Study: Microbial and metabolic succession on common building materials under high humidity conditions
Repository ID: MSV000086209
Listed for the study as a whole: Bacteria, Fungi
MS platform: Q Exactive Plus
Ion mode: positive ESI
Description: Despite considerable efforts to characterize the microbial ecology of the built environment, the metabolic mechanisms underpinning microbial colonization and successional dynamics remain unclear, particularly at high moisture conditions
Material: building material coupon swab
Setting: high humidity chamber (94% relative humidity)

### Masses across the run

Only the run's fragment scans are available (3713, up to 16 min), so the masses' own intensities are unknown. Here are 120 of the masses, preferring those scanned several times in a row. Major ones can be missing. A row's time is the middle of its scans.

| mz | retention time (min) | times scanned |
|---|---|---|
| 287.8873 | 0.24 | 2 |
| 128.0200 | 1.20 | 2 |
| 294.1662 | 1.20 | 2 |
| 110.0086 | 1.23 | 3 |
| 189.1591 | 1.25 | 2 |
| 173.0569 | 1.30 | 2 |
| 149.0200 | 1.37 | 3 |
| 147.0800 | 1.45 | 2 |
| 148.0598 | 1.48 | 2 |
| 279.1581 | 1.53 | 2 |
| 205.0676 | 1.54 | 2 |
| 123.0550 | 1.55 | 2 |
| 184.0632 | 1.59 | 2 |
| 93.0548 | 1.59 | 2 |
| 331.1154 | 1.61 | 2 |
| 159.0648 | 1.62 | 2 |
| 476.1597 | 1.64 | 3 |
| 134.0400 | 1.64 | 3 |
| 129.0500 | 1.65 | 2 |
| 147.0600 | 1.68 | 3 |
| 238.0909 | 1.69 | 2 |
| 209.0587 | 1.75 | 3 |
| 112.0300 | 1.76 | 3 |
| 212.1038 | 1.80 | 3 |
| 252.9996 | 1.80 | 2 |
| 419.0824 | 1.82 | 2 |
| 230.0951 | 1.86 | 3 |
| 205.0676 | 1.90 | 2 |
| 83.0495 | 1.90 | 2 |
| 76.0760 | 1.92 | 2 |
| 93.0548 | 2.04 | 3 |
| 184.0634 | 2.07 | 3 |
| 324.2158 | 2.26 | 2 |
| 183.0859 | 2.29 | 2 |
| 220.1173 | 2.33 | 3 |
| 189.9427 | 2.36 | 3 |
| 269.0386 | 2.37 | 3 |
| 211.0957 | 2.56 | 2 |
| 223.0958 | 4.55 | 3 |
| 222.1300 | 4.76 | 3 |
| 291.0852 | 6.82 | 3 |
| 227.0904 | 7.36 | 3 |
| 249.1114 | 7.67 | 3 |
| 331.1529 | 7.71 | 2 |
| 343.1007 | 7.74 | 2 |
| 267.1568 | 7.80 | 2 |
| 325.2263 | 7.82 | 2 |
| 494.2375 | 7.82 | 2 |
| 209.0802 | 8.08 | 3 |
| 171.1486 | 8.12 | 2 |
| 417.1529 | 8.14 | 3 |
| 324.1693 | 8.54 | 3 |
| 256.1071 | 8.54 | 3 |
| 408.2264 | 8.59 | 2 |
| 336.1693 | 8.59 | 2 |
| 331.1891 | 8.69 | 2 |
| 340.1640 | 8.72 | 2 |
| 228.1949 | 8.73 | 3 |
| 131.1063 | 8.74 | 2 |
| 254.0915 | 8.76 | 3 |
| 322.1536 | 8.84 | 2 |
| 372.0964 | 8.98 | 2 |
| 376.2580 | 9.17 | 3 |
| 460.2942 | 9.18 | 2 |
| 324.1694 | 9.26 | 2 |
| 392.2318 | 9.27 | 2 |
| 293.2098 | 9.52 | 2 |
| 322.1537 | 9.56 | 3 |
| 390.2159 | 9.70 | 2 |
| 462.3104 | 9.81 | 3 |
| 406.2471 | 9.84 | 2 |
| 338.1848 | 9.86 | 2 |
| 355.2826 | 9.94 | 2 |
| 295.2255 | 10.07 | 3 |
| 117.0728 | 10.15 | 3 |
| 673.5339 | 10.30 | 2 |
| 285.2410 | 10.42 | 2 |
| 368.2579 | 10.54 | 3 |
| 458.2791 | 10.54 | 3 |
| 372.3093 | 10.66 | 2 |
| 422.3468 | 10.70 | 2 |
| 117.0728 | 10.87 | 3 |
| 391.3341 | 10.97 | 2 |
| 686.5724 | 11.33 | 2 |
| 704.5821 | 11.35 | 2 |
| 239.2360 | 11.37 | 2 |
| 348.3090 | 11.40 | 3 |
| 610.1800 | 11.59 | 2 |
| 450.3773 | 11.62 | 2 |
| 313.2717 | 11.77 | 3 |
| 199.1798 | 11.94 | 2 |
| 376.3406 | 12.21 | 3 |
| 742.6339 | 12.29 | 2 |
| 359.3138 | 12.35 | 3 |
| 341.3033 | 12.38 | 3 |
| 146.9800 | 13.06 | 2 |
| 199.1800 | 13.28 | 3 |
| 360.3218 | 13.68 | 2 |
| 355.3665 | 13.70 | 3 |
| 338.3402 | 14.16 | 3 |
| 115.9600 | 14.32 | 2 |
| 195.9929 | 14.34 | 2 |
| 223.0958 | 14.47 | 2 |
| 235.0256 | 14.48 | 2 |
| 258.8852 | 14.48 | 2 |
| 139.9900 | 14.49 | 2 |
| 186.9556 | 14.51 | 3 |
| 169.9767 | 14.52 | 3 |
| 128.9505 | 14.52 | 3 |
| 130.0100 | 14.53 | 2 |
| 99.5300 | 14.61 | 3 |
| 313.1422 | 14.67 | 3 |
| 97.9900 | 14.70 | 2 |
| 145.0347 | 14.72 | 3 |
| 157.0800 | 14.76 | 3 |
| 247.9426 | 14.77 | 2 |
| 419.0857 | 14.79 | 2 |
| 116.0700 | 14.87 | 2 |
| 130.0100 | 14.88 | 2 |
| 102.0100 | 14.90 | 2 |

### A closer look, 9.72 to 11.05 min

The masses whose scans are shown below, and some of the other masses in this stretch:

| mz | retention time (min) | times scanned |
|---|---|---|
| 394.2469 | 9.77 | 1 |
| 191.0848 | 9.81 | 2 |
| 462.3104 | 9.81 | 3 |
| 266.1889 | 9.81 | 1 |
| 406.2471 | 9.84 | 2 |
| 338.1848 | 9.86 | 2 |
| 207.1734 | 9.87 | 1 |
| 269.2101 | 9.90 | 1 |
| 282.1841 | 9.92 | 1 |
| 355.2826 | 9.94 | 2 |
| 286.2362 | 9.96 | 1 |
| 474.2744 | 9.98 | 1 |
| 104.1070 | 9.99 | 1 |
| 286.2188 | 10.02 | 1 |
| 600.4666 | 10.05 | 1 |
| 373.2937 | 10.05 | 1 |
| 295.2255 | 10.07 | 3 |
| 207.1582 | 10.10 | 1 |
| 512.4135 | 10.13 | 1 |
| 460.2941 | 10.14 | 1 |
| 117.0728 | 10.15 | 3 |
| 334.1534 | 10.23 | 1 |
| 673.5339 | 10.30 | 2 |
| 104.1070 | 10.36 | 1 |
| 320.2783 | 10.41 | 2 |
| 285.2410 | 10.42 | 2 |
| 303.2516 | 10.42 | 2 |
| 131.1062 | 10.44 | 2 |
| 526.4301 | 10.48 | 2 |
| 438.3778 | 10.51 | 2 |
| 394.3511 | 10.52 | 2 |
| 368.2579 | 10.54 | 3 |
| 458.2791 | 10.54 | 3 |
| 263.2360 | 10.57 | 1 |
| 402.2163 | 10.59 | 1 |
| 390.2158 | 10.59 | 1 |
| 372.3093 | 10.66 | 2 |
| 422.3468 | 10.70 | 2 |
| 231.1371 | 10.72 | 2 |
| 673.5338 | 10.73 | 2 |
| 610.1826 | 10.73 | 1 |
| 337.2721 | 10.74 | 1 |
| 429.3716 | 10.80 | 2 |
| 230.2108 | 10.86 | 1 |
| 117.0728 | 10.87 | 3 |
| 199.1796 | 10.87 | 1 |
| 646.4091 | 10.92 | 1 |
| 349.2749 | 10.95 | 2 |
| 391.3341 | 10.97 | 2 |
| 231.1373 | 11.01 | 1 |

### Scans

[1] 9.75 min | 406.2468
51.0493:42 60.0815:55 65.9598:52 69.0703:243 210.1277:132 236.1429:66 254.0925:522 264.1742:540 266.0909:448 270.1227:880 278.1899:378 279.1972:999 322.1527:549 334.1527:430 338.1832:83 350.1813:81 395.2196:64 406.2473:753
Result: C25H32N3O2+; most likely C25H31N3O2 as [M+H]+. No structure assigned. Class: Carboxylic acids and derivatives.
Peak assignments:
406.2473 = C25H32N3O2+ (precursor)
334.1527 = C20H20N3O2+ (loss of C5H12)
279.1972 = C20H25N+•
278.1899 = C20H24N+ (loss of C5H8N2O2)
270.1227 = C15H16N3O2+ (loss of C10H16)
266.0909 = C15H12N3O2+ (loss of C10H20)
264.1742 = C19H22N+ (loss of C6H10N2O2)
254.0925 = C14H12N3O2+ (loss of C11H20)
236.1429 = C17H18N+ (loss of C8H14N2O2)
210.1277 = C15H16N+ (loss of C10H16N2O2)
69.0703 = C5H9+
60.0815 = C3H10N+

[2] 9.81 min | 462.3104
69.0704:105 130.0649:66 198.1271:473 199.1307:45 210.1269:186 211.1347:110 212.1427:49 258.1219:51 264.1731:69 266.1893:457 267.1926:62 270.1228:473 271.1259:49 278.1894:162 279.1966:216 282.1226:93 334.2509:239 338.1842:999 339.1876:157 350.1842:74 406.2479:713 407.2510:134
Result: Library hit: echinulin; C29H39N3O2; [M+H]+; CC1NC(=O)C(Cc2c(C(C)(C)C=C)[nH]c3c(CC=C(C)C)cc(CC=C(C)C)cc23)NC1=O. Belongs to Organic acids and derivatives / Carboxylic acids and derivatives.
Peak assignments:
406.2479 = C25H32N3O2+ (loss of C4H8)
350.1842 = C21H24N3O2+ (loss of C8H16)
338.1842 = C20H24N3O2+ (loss of C9H16)
334.2509 = C24H32N+ (loss of C5H8N2O2)
282.1226 = C16H16N3O2+ (loss of C13H24)
279.1966 = C20H25N+•
278.1894 = C20H24N+ (loss of C9H16N2O2)
270.1228 = C15H16N3O2+ (loss of C14H24)
266.1893 = C19H24N+ (loss of C10H16N2O2)
264.1731 = C19H22N+ (loss of C10H18N2O2)
212.1427 = C15H18N+
211.1347 = C15H17N+•
210.1269 = C15H16N+
198.1271 = C14H16N+
130.0649 = C9H8N+ indolylmethyl (quinolinium)

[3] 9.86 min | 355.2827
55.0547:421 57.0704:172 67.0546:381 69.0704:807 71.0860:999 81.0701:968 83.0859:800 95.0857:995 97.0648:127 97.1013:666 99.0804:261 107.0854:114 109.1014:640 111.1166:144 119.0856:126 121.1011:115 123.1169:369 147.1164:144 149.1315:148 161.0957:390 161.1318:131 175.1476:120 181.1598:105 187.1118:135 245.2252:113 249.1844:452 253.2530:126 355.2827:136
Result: Ion formula C21H39O4+; adduct and structure open.
Peak assignments:
355.2827 = C21H39O4+ (precursor)
253.2530 = C17H33O+ (loss of C4H6O3)
245.2252 = C18H29+
187.1118 = C13H15O+
175.1476 = C13H19+
161.1318 = C12H17+
161.0957 = C11H13O+
149.1315 = C11H17+
147.1164 = C11H15+
123.1169 = C9H15+
121.1011 = C9H13+
119.0856 = C9H11+
111.1166 = C8H15+
109.1014 = C8H13+
107.0854 = C8H11+
99.0804 = C6H11O+
97.1013 = C7H13+
97.0648 = C6H9O+
95.0857 = C7H11+
83.0859 = C6H11+
81.0701 = C6H9+
71.0860 = C5H11+
69.0704 = C5H9+
67.0546 = C5H7+
57.0704 = C4H9+
55.0547 = C4H7+

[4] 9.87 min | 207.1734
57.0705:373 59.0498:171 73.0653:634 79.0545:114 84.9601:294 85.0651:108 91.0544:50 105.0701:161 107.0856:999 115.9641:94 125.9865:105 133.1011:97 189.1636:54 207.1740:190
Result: Ion formula C14H23O+; adduct and structure open.
Peak assignments:
207.1740 = C14H23O+ (precursor)
189.1636 = C14H21+ (loss of H2O)
133.1011 = C10H13+ (loss of C4H10O)
107.0856 = C8H11+ (loss of C6H12O)
105.0701 = C8H9+ (loss of C6H14O)
91.0544 = C7H7+ (loss of C7H16O)
85.0651 = C5H9O+ (loss of C9H14)
79.0545 = C6H7+ (loss of C8H16O)
73.0653 = C4H9O+ (loss of C10H14)
59.0498 = C3H7O+ (loss of C11H16)
57.0705 = C4H9+ (loss of C10H14O)

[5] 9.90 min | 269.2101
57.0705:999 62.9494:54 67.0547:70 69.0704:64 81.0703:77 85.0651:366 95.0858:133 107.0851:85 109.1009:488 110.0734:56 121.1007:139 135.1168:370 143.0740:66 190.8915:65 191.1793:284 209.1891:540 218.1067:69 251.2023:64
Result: Ion formula C16H29O3+; adduct and structure open.
Peak assignments:
209.1891 = C14H25O+ (loss of C2H4O2)
191.1793 = C14H23+ (loss of C2H6O3)
135.1168 = C10H15+ (loss of C6H14O3)
121.1007 = C9H13+ (loss of C7H16O3)
109.1009 = C8H13+ (loss of C8H16O3)
107.0851 = C8H11+ (loss of C8H18O3)
95.0858 = C7H11+ (loss of C9H18O3)
85.0651 = C5H9O+ (loss of C11H20O2)
81.0703 = C6H9+ (loss of C10H20O3)
69.0704 = C5H9+
67.0547 = C5H7+
57.0705 = C4H9+

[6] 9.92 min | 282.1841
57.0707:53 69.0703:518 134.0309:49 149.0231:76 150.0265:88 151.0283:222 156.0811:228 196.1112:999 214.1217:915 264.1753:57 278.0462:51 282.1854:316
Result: C19H24NO+; most likely C19H23NO as [M+H]+. No structure assigned.
Possible structures for C19H23NO [M+H]+ (probability):
0.24 C=CC(C)(C)c1[nH]c2cc(CC=C(C)C)ccc2c1C=O
0.22 C=CC(C)(C)c1[nH]c2ccc(CC=C(C)C)cc2c1C=O
0.04 CC(C)=CCC(C)(C=C(C)C=O)c1ccc(C)c(C#N)c1
0.50 other
Peak assignments:
282.1854 = C19H24NO+ (precursor)
264.1753 = C19H22N+ (loss of H2O)
214.1217 = C14H16NO+ (loss of C5H8)
196.1112 = C14H14N+ (loss of C5H10O)
156.0811 = C11H10N+ (loss of C8H14O)
69.0703 = C5H9+
57.0707 = C4H9+

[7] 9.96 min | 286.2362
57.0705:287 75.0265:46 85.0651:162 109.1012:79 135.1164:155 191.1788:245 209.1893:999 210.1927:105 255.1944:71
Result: C16H32NO3+; most likely C16H28O3 as [M+NH4]+. No structure assigned.
Peak assignments:
255.1944 = C15H27O3+ (loss of CH5N)
209.1893 = C14H25O+ (loss of C2H7NO2)
191.1788 = C14H23+
135.1164 = C10H15+
109.1012 = C8H13+ (loss of C8H19NO3)
85.0651 = C5H9O+
57.0705 = C4H9+

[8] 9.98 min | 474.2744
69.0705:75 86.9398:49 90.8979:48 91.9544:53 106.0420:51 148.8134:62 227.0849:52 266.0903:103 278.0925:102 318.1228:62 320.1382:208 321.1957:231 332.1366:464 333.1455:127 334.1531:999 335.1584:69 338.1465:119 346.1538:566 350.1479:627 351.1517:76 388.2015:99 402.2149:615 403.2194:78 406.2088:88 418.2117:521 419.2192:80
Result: C29H36N3O3+; most likely C29H35N3O3 as [M+H]+. No structure assigned.
Peak assignments:
418.2117 = C25H28N3O3+ (loss of C4H8)
402.2149 = C25H28N3O2+ (loss of C4H8O)
388.2015 = C24H26N3O2+ (loss of C5H10O)
350.1479 = C20H20N3O3+ (loss of C9H16)
346.1538 = C21H20N3O2+ (loss of C8H16O)
334.1531 = C20H20N3O2+ (loss of C9H16O)
333.1455 = C20H19N3O2+•
321.1957 = C21H25N2O+ (loss of C8H11NO2)
320.1382 = C19H18N3O2+ (loss of C10H18O)
318.1228 = C19H16N3O2+ (loss of C10H20O)
278.0925 = C16H12N3O2+ (loss of C13H24O)
227.0849 = C18H11+
69.0705 = C5H9+

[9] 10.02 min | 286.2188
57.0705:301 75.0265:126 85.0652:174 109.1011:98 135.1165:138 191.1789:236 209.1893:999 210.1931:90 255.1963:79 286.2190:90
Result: Level 4: C16H32NOS+.
Peak assignments:
286.2190 = C16H32NOS+ (precursor)
209.1893 = C14H25O+ (loss of C2H7NS)
191.1789 = C14H23+
135.1165 = C10H15+
109.1011 = C8H13+ (loss of C8H19NOS)
85.0652 = C5H9O+
75.0265 = C3H7S+
57.0705 = C4H9+

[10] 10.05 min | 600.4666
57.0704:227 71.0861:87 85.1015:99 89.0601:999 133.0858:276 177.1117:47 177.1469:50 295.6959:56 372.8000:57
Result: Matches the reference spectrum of Polidocanol. Formula C30H62O10, ion [M+NH4]+, structure CCCCCCCCCCCCOCCOCCOCCOCCOCCOCCOCCOCCOCCO. Branching and double-bond position are not determined by this spectrum. Compound class: Organic oxygen compounds > Organooxygen compounds.
Peak assignments:
177.1117 = C8H17O4+
133.0858 = C6H13O3+
89.0601 = C4H9O2+
85.1015 = C6H13+
71.0861 = C5H11+
57.0704 = C4H9+

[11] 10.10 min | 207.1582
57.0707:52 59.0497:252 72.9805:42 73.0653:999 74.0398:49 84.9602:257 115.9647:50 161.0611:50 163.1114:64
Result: C10H23O4+; most likely C10H22O4 as [M+H]+. No structure assigned. Class: Organooxygen compounds.
Possible structures for C10H22O4 [M+H]+ (probability):
0.44 COCC(C)OCC(C)OCC(C)O
0.04 2-[2-(2-methoxypropoxy)propoxy]propan-1-ol, COC(C)COC(C)COC(C)CO
0.52 other
Peak assignments:
73.0653 = C4H9O+ (loss of C6H14O3)
59.0497 = C3H7O+ (loss of C7H16O3)
57.0707 = C4H9+ (loss of C6H14O4)

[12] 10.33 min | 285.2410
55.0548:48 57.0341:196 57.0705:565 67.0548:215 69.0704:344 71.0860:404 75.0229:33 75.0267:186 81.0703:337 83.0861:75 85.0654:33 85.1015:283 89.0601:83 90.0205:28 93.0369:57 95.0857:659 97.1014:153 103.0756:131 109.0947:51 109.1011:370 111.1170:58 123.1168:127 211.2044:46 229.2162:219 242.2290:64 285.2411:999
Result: Ion formula C17H33O3+; adduct and structure open. Class: Glycerolipids.
Peak assignments:
285.2411 = C17H33O3+ (precursor)
229.2162 = C14H29O2+ (loss of C3H4O)
211.2044 = C14H27O+ (loss of C3H6O2)
123.1168 = C9H15+ (loss of C8H18O3)
111.1170 = C8H15+ (loss of C9H18O3)
109.1011 = C8H13+ (loss of C9H20O3)
103.0756 = C5H11O2+ (loss of C12H22O)
97.1014 = C7H13+ (loss of C10H20O3)
95.0857 = C7H11+ (loss of C10H22O3)
85.1015 = C6H13+
85.0654 = C5H9O+
83.0861 = C6H11+
81.0703 = C6H9+
71.0860 = C5H11+
69.0704 = C5H9+
67.0548 = C5H7+
57.0705 = C4H9+
57.0341 = C3H5O+
55.0548 = C4H7+

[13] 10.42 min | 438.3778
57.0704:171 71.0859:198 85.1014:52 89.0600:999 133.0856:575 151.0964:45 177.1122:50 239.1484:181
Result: C23H52NO6+; most likely C23H48O6 as [M+NH4]+. No structure assigned. Class: Organooxygen compounds.
Peak assignments:
239.1484 = C10H23O6+ (loss of C13H29N)
151.0964 = C6H15O4+
85.1014 = C6H13+
71.0859 = C5H11+
57.0704 = C4H9+

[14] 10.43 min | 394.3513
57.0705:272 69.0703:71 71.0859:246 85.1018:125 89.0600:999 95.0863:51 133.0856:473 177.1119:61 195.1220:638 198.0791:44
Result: C21H48NO5+; most likely C21H44O5 as [M+NH4]+. No structure assigned. Class: Organooxygen compounds.
Peak assignments:
195.1220 = C8H19O5+ (loss of C13H29N)
95.0863 = C7H11+
85.1018 = C6H13+
71.0859 = C5H11+
69.0703 = C5H9+
57.0705 = C4H9+

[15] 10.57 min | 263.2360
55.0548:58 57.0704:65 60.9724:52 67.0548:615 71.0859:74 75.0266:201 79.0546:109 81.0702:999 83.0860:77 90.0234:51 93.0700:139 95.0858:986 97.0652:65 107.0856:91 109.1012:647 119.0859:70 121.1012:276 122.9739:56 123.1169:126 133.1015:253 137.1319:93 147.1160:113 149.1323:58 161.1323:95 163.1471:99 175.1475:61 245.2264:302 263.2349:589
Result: Ion formula C18H31O+; adduct and structure open. Class: Fatty Acyls.
Peak assignments:
263.2349 = C18H31O+ (precursor)
245.2264 = C18H29+ (loss of H2O)
175.1475 = C13H19+ (loss of C5H12O)
163.1471 = C12H19+ (loss of C6H12O)
161.1323 = C12H17+ (loss of C6H14O)
149.1323 = C11H17+ (loss of C7H14O)
147.1160 = C11H15+ (loss of C7H16O)
137.1319 = C10H17+ (loss of C8H14O)
133.1015 = C10H13+ (loss of C8H18O)
123.1169 = C9H15+ (loss of C9H16O)
121.1012 = C9H13+ (loss of C9H18O)
119.0859 = C9H11+ (loss of C9H20O)
109.1012 = C8H13+ (loss of C10H18O)
107.0856 = C8H11+ (loss of C10H20O)
97.0652 = C6H9O+ (loss of C12H22)
95.0858 = C7H11+ (loss of C11H20O)
93.0700 = C7H9+ (loss of C11H22O)
83.0860 = C6H11+ (loss of C12H20O)
81.0702 = C6H9+ (loss of C12H22O)
79.0546 = C6H7+ (loss of C12H24O)
71.0859 = C5H11+ (loss of C13H20O)
67.0548 = C5H7+ (loss of C13H24O)
57.0704 = C4H9+
55.0548 = C4H7+

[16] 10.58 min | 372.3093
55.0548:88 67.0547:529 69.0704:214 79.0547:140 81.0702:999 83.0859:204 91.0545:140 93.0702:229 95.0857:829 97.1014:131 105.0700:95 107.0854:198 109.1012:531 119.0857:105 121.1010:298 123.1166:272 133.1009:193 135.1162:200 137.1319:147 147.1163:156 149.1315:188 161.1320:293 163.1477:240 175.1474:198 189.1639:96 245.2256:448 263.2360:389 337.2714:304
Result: C21H38O4, seen as [M+NH4]+: MG 18:2. Class: monoacylglycerol.
Peak assignments:
337.2714 = C21H37O3+ (loss of H2O + NH3)
263.2360 = C18H31O+
245.2256 = C18H29+
189.1639 = C14H21+
175.1474 = C13H19+
163.1477 = C12H19+
161.1320 = C12H17+
149.1315 = C11H17+
147.1163 = C11H15+
137.1319 = C10H17+
135.1162 = C10H15+
133.1009 = C10H13+
123.1166 = C9H15+
121.1010 = C9H13+
119.0857 = C9H11+
109.1012 = C8H13+
107.0854 = C8H11+
105.0700 = C8H9+
97.1014 = C7H13+
95.0857 = C7H11+
93.0702 = C7H9+
91.0545 = C7H7+
83.0859 = C6H11+
81.0702 = C6H9+
79.0547 = C6H7+

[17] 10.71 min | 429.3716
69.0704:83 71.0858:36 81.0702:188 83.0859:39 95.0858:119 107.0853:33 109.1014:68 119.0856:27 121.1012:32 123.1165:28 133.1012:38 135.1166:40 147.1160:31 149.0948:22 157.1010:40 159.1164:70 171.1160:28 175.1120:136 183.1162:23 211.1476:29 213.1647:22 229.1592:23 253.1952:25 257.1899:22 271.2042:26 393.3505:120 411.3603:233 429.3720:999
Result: C29H49O2+; most likely C29H48O2 as [M+H]+. No structure assigned. Class: Steroids and steroid derivatives.
Possible structures for C29H48O2 [M+H]+ (probability):
0.23 CCC(CCC(C)C1CCC2C3C(=O)C=C4CC(O)CCC4(C)C3CCC12C)C(C)C
0.10 6alpha-hydroxystigmast-4-en-3-one, CCC(CCC(C)C1CCC2C3CC(O)C4=CC(=O)CCC4(C)C3CCC12C)C(C)C
0.05 CCC(CCC(C)C1CCC2C3C(C=O)=C4CC(O)CCC4(C)C3CCC12C)C(C)C
0.62 other
Peak assignments:
429.3720 = C29H49O2+ (precursor)
411.3603 = C29H47O+ (loss of H2O)
393.3505 = C29H45+ (loss of 2 H2O)
271.2042 = C19H27O+ (loss of C10H22O)
257.1899 = C18H25O+ (loss of C11H24O)
229.1592 = C16H21O+
211.1476 = C16H19+
183.1162 = C14H15+
175.1120 = C12H15O+
171.1160 = C13H15+
159.1164 = C12H15+
157.1010 = C12H13+
147.1160 = C11H15+
135.1166 = C10H15+
133.1012 = C10H13+
123.1165 = C9H15+
121.1012 = C9H13+
119.0856 = C9H11+
109.1014 = C8H13+
107.0853 = C8H11+
95.0858 = C7H11+
83.0859 = C6H11+
81.0702 = C6H9+
71.0858 = C5H11+
69.0704 = C5H9+

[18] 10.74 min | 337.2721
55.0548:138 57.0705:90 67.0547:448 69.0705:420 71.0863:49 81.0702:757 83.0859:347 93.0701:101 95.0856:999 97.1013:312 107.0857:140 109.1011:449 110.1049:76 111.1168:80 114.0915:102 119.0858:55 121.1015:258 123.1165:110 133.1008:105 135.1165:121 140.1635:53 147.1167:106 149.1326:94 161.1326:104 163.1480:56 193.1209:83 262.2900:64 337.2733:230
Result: Comes out with scan 16, and the two masses fit one molecule, C21H38O4, as [M+NH4]+ there and [M+H-H2O]+ here. That would make the ion C21H37O3+.
Peak assignments:
337.2733 = C21H37O3+ (precursor)
163.1480 = C12H19+ (loss of C9H18O3)
161.1326 = C12H17+ (loss of C9H20O3)
149.1326 = C11H17+ (loss of C10H20O3)
147.1167 = C11H15+ (loss of C10H22O3)
135.1165 = C10H15+
133.1008 = C10H13+
123.1165 = C9H15+
121.1015 = C9H13+
119.0858 = C9H11+
111.1168 = C8H15+
109.1011 = C8H13+
107.0857 = C8H11+
97.1013 = C7H13+
95.0856 = C7H11+
93.0701 = C7H9+
83.0859 = C6H11+
81.0702 = C6H9+
71.0863 = C5H11+
69.0705 = C5H9+
67.0547 = C5H7+
57.0705 = C4H9+
55.0548 = C4H7+

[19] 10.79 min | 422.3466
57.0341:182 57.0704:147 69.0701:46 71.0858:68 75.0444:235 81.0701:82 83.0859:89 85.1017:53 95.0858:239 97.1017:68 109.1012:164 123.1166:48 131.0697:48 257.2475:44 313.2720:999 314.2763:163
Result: C22H48NO6+; most likely C22H44O6 as [M+NH4]+. No structure assigned. Class: Glycerolipids.
Possible structures for C22H44O6 [M+NH4]+ (probability):
0.42 [3-(2,3-dihydroxypropoxy)-2-hydroxypropyl] hexadecanoate, CCCCCCCCCCCCCCCC(=O)OCC(O)COCC(O)CO
0.05 CC(C)CCCCCCCCCCCCC(=O)OCC(O)COCC(O)CO
0.05 CCCCCCCCCCCCCCCC(=O)OC(CO)COCC(O)CO (in silico)
0.04 [2-(2,3-dihydroxypropoxy)-3-hydroxypropyl] hexadecanoate, CCCCCCCCCCCCCCCC(=O)OCC(CO)OCC(O)CO
0.44 other
Peak assignments:
313.2720 = C19H37O3+
257.2475 = C16H33O2+ (loss of C6H15NO4)
131.0697 = C6H11O3+
123.1166 = C9H15+
109.1012 = C8H13+
97.1017 = C7H13+
95.0858 = C7H11+
85.1017 = C6H13+
83.0859 = C6H11+
81.0701 = C6H9+
75.0444 = C3H7O2+
71.0858 = C5H11+
69.0701 = C5H9+
57.0704 = C4H9+
57.0341 = C3H5O+

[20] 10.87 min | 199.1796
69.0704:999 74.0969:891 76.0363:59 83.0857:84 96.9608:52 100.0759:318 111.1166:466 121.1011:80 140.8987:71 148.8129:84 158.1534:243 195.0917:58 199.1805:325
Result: Ion formula C11H23N2O+; adduct and structure open.
Possible structures for C11H22N2O [M+H]+ (probability):
0.06 3-cyclohexyl-1,1-diethylurea, CCN(CC)C(=O)NC1CCCCC1
0.04 1-ethyl-3-[(2,2,3,3-tetramethylcyclopropyl)methyl]urea, CCNC(=O)NCC1C(C)(C)C1(C)C
0.90 other
Peak assignments:
199.1805 = C11H23N2O+ (precursor)
158.1534 = C9H20NO+ (loss of C2H3N)
121.1011 = C9H13+
111.1166 = C8H15+ (loss of C3H8N2O)
100.0759 = C5H10NO+ (loss of C6H13N)
83.0857 = C6H11+ (loss of C5H12N2O)
74.0969 = C4H12N+ (loss of C7H11NO)
69.0704 = C5H9+ (loss of C6H14N2O)

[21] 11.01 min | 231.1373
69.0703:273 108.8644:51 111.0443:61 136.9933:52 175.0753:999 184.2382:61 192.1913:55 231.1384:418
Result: Ion formula C15H19O2+; adduct and structure open.
Possible structures for C15H18O2 [M+H]+ (probability):
0.15 3,6-dimethyl-2-(3-methylbut-2-enyl)-1-benzofuran-5-ol, CC(C)=CCc1oc2cc(C)c(O)cc2c1C
0.06 3-methyl-5-(3-methylbut-2-en-1-yl)-1H-isochromen-6-ol, CC(C)=CCc1c(O)ccc2c1C=C(C)OC2
0.06 Procerin, C=C(C)c1cc(=O)c(O)ccc1CC=C(C)C
0.73 other
Peak assignments:
231.1384 = C15H19O2+ (precursor)
175.0753 = C11H11O2+ (loss of C4H8)
111.0443 = C6H7O2+ (loss of C9H12)
69.0703 = C5H9+ (loss of C10H10O2)

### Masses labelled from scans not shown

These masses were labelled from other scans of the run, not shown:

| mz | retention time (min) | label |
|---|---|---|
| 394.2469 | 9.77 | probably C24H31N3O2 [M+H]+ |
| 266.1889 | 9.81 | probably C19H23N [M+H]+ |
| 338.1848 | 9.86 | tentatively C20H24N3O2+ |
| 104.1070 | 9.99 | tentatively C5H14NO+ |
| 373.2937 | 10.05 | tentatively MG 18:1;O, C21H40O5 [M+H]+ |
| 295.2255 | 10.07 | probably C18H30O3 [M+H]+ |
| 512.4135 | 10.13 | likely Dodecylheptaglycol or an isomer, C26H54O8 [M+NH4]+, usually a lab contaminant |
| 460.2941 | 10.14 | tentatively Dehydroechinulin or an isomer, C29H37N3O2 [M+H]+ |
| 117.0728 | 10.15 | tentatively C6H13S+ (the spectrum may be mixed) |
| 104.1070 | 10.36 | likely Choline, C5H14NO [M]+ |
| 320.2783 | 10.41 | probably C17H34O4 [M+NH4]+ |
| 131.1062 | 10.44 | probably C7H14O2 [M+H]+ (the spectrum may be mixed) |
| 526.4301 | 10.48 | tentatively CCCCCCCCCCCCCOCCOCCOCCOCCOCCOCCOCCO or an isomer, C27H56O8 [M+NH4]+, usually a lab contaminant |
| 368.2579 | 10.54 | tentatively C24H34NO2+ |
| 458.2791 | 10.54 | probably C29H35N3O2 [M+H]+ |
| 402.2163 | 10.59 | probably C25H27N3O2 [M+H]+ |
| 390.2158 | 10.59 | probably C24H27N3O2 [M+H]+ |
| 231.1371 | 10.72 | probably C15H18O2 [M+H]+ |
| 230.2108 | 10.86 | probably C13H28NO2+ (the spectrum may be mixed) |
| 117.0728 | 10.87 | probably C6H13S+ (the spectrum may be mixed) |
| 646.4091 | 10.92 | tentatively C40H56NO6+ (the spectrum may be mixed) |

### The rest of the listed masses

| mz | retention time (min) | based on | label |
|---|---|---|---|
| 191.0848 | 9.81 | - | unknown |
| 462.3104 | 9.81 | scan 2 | putatively echinulin, C29H39N3O2 [M+H]+ |
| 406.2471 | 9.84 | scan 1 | probably C25H31N3O2 [M+H]+ |
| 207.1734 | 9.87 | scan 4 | C14H23O+ |
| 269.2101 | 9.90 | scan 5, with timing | probably [M+H]+ of the molecule that gives 286.2362 (C16H28O3) |
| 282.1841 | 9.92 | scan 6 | probably C19H23NO [M+H]+ |
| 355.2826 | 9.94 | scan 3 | C21H39O4+ |
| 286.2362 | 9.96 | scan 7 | probably C16H28O3 [M+NH4]+ |
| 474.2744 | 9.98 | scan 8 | probably C29H35N3O3 [M+H]+ |
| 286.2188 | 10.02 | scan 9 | C16H32NOS+ |
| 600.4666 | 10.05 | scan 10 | putatively Polidocanol or an isomer, C30H62O10 [M+NH4]+, usually a lab contaminant |
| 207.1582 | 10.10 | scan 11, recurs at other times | probably C10H22O4 [M+H]+ (perhaps background, or a peak's tail) |
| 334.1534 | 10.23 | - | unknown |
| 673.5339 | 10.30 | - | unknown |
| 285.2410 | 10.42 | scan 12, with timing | probably [M+H-H2O]+ of the molecule that gives 320.2783 (C17H34O4) |
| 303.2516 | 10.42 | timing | probably [M+H]+ of the molecule that gives 320.2783 (C17H34O4) |
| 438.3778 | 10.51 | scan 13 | probably C23H48O6 [M+NH4]+ |
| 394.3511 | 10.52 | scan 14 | probably C21H44O5 [M+NH4]+ |
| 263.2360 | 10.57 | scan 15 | C18H31O+ |
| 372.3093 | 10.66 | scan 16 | putatively MG 18:2, C21H38O4 [M+NH4]+ |
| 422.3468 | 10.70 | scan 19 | probably C22H44O6 [M+NH4]+ |
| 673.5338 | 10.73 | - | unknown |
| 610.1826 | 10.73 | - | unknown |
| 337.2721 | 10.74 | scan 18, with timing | probably [M+H-H2O]+ of the molecule that gives 372.3093 (putatively MG 18:2) |
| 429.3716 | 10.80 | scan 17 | probably C29H48O2 [M+H]+ |
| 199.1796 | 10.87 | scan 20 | C11H23N2O+ |
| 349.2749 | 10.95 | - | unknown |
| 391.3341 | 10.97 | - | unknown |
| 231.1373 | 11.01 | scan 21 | C15H19O2+ |

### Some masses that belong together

- At 9.96 min, 2 masses probably come from one molecule, C16H28O3: 286.2362 [M+NH4]+ and 269.2101 [M+H]+.
- At 10.41 min, 3 masses probably come from one molecule, C17H34O4: 320.2783 [M+NH4]+, 303.2516 [M+H]+ and 285.2410 [M+H-H2O]+.
- At 10.66 min, 2 masses probably come from one molecule, putatively MG 18:2 (C21H38O4): 372.3093 [M+NH4]+ and 337.2721 [M+H-H2O]+.